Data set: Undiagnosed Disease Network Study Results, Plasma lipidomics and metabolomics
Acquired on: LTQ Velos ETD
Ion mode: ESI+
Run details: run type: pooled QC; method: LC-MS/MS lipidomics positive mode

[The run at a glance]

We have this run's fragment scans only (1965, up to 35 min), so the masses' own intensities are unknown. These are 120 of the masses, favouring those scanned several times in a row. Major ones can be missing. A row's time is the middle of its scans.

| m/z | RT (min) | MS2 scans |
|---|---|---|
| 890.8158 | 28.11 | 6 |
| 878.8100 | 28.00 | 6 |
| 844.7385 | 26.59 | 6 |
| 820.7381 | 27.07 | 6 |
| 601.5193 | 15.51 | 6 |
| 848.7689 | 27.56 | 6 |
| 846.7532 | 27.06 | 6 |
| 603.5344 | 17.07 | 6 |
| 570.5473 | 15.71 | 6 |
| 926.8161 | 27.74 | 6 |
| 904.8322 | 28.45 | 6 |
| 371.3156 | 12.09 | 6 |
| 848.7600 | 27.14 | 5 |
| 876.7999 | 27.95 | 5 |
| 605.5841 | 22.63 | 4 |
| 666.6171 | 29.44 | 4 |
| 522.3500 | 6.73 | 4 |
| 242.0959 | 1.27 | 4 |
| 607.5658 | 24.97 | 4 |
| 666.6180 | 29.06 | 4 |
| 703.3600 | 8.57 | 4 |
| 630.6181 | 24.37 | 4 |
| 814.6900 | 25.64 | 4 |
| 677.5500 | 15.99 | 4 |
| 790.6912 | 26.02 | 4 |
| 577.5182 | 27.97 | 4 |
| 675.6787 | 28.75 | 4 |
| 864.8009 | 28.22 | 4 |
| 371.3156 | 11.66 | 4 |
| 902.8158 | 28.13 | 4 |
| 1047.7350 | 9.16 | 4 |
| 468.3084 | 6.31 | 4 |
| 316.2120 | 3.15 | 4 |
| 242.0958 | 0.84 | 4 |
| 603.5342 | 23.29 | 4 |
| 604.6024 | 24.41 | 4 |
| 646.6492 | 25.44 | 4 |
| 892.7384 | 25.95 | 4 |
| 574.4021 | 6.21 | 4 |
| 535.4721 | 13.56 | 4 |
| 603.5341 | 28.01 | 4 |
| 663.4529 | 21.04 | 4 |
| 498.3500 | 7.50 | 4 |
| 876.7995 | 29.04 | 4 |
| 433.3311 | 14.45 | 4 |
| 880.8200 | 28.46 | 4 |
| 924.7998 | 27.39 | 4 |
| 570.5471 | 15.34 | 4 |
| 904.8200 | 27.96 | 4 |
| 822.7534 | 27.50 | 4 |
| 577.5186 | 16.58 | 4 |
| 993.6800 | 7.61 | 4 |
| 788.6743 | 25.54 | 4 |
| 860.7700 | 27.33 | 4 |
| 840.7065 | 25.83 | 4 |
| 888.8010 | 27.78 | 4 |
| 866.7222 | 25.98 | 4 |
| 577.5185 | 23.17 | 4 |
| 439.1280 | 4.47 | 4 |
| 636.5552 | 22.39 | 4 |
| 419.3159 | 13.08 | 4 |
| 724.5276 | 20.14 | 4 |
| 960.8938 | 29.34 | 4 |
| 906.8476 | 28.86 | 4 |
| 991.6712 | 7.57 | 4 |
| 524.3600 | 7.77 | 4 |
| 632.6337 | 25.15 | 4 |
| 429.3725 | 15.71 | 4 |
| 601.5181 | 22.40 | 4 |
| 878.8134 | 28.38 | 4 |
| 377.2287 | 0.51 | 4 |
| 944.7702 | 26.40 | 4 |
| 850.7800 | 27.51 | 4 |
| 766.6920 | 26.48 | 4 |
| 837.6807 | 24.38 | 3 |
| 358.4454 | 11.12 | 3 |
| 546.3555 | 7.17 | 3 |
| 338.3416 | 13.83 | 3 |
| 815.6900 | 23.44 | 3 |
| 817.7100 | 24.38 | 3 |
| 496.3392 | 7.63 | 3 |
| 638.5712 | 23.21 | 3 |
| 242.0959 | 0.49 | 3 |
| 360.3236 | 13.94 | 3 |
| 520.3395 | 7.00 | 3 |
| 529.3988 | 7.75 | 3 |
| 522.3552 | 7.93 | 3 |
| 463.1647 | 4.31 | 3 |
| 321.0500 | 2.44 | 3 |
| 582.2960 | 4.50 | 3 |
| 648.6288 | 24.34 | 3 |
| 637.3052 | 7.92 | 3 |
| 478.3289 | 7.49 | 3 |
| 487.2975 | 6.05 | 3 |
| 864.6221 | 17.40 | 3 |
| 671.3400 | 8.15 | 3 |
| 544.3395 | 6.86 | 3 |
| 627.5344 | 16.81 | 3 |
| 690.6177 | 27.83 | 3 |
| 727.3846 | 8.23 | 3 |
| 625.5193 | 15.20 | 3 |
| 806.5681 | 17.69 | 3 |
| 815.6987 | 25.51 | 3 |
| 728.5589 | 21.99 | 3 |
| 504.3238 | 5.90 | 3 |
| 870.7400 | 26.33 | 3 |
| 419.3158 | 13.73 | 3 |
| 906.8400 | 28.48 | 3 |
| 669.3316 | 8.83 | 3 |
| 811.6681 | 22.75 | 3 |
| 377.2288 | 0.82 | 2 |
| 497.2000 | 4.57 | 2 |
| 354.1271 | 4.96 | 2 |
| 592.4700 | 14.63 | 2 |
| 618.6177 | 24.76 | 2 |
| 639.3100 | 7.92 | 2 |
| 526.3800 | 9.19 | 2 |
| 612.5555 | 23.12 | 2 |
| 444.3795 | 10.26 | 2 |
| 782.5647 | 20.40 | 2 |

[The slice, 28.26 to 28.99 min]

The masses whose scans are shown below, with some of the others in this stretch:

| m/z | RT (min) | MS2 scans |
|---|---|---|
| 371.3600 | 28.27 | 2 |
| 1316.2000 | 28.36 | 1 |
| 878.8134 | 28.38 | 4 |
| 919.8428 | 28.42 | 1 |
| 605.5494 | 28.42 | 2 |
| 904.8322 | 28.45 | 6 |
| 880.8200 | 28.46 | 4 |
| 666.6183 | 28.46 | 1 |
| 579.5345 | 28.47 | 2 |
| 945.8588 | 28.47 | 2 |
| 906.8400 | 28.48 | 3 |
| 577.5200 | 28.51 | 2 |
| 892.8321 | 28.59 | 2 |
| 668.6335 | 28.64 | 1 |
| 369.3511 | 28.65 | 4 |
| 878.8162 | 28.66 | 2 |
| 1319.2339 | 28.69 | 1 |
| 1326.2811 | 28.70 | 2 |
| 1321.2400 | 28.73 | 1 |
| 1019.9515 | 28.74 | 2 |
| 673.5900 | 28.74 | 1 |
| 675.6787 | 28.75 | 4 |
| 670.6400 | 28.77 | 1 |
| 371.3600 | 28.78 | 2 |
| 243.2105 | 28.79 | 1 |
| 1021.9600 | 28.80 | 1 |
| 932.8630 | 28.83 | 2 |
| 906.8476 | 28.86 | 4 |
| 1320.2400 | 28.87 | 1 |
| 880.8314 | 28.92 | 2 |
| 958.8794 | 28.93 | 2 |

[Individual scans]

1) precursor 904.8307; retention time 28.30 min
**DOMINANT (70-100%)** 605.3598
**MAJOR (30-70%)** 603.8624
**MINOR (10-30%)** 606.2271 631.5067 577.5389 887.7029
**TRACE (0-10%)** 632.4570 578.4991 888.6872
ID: Ion formula probably C57H110NO6+. Much of the strong signal is not assigned to this ion.

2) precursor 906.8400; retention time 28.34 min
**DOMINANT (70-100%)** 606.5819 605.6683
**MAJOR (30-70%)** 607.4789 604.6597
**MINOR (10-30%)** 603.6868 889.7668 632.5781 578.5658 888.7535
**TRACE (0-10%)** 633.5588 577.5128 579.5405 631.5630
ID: Ion formula probably C57H110NO6+. What was isolated is the M+2 isotope of that ion.

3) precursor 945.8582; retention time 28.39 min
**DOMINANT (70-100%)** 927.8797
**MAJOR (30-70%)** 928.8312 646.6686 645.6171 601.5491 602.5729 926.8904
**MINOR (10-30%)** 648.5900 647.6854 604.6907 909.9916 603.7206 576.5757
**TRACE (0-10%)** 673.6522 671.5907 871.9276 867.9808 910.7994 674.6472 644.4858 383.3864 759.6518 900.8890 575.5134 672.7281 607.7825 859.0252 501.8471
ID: Ion formula probably C59H113N2O6+. Another ion of the same compound would help confirm this.

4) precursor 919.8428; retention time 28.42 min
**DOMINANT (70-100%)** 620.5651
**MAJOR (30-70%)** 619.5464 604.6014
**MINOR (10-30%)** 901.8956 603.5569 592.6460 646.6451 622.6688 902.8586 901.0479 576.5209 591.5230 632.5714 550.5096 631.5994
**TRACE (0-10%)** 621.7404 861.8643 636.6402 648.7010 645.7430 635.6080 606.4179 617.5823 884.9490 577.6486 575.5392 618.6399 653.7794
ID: Composition C57H111N2O6+; not identified further. Another ion of the same compound would help confirm this.

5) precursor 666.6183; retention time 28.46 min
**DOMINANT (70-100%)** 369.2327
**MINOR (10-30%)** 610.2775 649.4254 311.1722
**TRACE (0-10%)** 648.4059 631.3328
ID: Ion formula probably C45H80NO2+. This scan alone may not settle the call. Much of the strong signal is not assigned to this ion.

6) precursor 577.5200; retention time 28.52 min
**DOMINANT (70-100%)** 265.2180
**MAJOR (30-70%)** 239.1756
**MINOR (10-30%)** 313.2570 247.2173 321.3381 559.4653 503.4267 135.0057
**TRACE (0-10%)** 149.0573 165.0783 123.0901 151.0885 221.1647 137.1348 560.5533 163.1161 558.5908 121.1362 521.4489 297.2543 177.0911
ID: Composition C37H69O4+; not identified further. This scan alone may not settle the call.

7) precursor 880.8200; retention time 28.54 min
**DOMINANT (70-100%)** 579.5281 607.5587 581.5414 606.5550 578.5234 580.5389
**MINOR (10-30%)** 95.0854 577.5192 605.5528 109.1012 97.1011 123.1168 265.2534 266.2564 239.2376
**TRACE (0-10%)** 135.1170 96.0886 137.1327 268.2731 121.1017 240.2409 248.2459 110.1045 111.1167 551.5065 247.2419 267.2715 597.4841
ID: Ion formula probably C55H108NO6+. What was isolated is the M+2 isotope of that ion.

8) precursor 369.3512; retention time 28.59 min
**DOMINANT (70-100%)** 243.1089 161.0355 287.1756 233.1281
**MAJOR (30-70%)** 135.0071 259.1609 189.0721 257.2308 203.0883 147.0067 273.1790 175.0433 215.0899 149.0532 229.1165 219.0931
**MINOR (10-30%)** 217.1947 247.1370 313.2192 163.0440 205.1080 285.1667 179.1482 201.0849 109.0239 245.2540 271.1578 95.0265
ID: Composition C27H45+; not identified further. This scan alone may not settle the call. Much of the strong signal is not assigned to this ion.

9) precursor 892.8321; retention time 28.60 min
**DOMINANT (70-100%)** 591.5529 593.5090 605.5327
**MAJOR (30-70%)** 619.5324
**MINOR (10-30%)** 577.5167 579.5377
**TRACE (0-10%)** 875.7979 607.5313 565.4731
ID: Ion formula probably C56H110NO6+. This scan alone may not settle the call.

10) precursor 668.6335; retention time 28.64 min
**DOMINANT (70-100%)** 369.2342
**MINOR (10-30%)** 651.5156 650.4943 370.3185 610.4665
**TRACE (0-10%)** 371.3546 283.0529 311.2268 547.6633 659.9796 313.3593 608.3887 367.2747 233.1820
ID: Ion formula probably C45H82NO2+. This scan alone may not settle the call. Much of the strong signal is not assigned to this ion.

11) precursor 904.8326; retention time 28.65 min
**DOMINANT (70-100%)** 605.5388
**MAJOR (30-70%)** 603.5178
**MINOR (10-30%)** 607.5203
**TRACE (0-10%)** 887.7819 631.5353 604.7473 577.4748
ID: Ion formula probably C57H110NO6+.
Assigned peaks: 605.5388 = C38H71NO4+•

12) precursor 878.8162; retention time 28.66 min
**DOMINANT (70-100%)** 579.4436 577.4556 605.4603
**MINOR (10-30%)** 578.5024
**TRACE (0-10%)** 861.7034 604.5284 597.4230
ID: Ion formula probably C55H108NO6+. Much of the strong signal is not assigned to this ion.

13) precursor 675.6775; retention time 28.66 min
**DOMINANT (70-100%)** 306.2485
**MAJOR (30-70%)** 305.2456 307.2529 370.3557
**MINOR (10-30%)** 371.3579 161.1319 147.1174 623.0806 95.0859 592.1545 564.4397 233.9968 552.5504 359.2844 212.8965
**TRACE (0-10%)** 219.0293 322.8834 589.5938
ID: By mass alone: 161.1319 C12H17+, 147.1174 C11H15+, 95.0859 C7H11+. No confident formula. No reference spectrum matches.

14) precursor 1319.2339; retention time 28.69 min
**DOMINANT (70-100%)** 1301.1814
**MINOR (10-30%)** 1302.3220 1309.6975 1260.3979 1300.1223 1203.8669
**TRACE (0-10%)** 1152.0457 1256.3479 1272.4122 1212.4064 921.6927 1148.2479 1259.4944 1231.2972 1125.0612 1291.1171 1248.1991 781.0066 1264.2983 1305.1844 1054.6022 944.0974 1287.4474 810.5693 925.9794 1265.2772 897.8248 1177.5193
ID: Ion formula probably C90H160NO4+. Another ion of the same compound would help confirm this.

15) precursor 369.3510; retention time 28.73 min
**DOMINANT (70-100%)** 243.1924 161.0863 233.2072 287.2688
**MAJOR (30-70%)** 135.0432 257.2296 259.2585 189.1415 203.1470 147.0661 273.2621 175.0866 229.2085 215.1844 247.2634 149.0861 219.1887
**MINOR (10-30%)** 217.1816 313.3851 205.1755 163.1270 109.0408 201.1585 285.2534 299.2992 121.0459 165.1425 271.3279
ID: Ion formula probably C27H45+. This scan alone may not settle the call. Much of the strong signal is not assigned to this ion.

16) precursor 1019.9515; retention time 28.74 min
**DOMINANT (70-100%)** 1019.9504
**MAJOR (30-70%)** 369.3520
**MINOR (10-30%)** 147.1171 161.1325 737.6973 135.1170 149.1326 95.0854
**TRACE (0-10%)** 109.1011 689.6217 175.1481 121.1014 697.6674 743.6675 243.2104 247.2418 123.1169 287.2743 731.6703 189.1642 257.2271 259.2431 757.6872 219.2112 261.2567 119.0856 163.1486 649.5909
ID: Likely formula C72H122O2 ([M+H]+, ion C72H123O2+). This scan alone may not settle the call.
Chance of each structure for C72H122O2 [M+H]+: 0.25 CC(C)CCCC(C)C1CCC2C3CC=C4CC(CCCCCCCCC=CCCCCCCCC(=O)OC5CCC6(C)C(=CCC7C6CCC6(C)C(C(C)CCCC(C)C)CCC76)C5)CCC4(C)C3CCC12C | 0.75 something else
Assigned peaks: 95.0854 = C7H11+ | 109.1011 = C8H13+ | 119.0856 = C9H11+ | 121.1014 = C9H13+ | 123.1169 = C9H15+ | 135.1170 = C10H15+ | 147.1171 = C11H15+ | 149.1326 = C11H17+ | 161.1325 = C12H17+ | 163.1486 = C12H19+ | 175.1481 = C13H19+ | 189.1642 = C14H21+ | 219.2112 = C16H27+ | 243.2104 = C18H27+ | 247.2418 = C18H31+ | 257.2271 = C19H29+ | 259.2431 = C19H31+ | 261.2567 = C19H33+ | 287.2743 = C21H35+ | 369.3520 = C27H45+ | 649.5909 = C45H77O2+ | 689.6217 = C48H81O2+ | 697.6674 = C51H85+ | 731.6703 = C51H87O2+ | 737.6973 = C54H89+ | 743.6675 = C52H87O2+ | 757.6872 = C53H89O2+ | 1019.9504 = C72H123O2+ (precursor)

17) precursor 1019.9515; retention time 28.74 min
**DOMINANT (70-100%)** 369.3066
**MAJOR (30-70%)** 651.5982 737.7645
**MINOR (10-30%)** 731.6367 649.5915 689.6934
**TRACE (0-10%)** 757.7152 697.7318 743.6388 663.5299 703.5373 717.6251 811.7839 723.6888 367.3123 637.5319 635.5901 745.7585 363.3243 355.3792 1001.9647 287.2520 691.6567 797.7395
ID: Ion formula probably C72H123O2+. This scan alone may not settle the call. Much of the strong signal is not assigned to this ion.

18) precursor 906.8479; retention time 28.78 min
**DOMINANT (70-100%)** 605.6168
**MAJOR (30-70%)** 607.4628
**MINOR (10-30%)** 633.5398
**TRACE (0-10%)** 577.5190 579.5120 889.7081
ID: Ion formula probably C57H112NO6+. Much of the strong signal is not assigned to this ion.

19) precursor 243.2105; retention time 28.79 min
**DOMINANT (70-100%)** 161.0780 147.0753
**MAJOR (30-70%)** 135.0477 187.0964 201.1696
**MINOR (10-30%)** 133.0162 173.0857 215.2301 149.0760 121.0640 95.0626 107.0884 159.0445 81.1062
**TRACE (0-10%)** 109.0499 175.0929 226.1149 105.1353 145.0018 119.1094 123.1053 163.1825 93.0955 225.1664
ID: Composition C18H27+; not identified further. This scan alone may not settle the call. Much of the strong signal is not assigned to this ion.

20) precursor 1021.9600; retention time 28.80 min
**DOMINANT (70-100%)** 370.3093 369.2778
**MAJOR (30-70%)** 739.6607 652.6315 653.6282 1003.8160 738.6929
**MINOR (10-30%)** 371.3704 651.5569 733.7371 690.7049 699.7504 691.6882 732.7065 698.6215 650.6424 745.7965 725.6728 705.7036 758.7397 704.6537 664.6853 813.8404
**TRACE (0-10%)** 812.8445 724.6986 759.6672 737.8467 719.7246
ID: Ion formula probably C72H123O2+. What was isolated is the M+2 isotope of that ion.

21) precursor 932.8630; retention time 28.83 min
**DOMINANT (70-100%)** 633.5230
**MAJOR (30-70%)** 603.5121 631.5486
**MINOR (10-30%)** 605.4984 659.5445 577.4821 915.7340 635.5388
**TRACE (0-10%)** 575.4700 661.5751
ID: Composition C59H114NO6+; not identified further. This scan alone may not settle the call. Much of the strong signal is not assigned to this ion.

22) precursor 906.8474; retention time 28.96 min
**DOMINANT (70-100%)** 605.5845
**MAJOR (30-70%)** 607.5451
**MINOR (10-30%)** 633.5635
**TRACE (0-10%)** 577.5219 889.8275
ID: Ion formula probably C57H112NO6+.
Assigned peaks: 605.5845 = C40H77O3+

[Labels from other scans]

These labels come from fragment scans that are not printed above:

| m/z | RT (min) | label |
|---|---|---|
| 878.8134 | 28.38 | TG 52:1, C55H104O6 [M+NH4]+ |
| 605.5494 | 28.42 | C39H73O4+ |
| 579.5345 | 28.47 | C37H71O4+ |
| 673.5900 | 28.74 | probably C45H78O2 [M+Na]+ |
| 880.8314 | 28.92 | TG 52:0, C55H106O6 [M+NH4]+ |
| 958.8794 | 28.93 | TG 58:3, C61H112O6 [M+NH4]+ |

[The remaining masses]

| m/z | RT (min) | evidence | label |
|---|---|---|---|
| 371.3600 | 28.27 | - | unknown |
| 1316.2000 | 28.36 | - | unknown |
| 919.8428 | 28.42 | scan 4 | probably C57H111N2O6+ |
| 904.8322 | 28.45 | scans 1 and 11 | tentatively C57H110NO6+ (the spectrum may be mixed) |
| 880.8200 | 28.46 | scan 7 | perhaps an isotope peak of C55H108NO6+ |
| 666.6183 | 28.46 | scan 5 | tentatively C45H80NO2+ (the spectrum may be mixed) |
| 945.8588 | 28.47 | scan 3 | tentatively C59H113N2O6+ |
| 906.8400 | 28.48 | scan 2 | perhaps an isotope peak of C57H110NO6+ |
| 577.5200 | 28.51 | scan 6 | probably C37H69O4+ |
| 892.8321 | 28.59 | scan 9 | tentatively C56H110NO6+ |
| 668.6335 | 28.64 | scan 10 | tentatively C45H82NO2+ (the spectrum may be mixed) |
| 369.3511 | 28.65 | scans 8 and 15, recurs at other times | probably C27H45+ (the spectrum may be mixed) (perhaps background, or a peak's tail) |
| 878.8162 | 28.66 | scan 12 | tentatively C55H108NO6+ (the spectrum may be mixed) |
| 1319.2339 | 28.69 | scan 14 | tentatively C90H160NO4+ |
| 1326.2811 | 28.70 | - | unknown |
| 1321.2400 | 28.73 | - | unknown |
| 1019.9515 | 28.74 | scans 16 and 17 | probably C72H122O2 [M+H]+ |
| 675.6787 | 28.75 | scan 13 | unknown |
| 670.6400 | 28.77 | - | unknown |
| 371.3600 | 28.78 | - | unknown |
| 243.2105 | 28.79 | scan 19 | probably C18H27+ (the spectrum may be mixed) |
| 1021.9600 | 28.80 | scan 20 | perhaps an isotope peak of C72H123O2+ |
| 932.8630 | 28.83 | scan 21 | probably C59H114NO6+ (the spectrum may be mixed) |
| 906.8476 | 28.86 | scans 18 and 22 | tentatively C57H112NO6+ (the spectrum may be mixed) |
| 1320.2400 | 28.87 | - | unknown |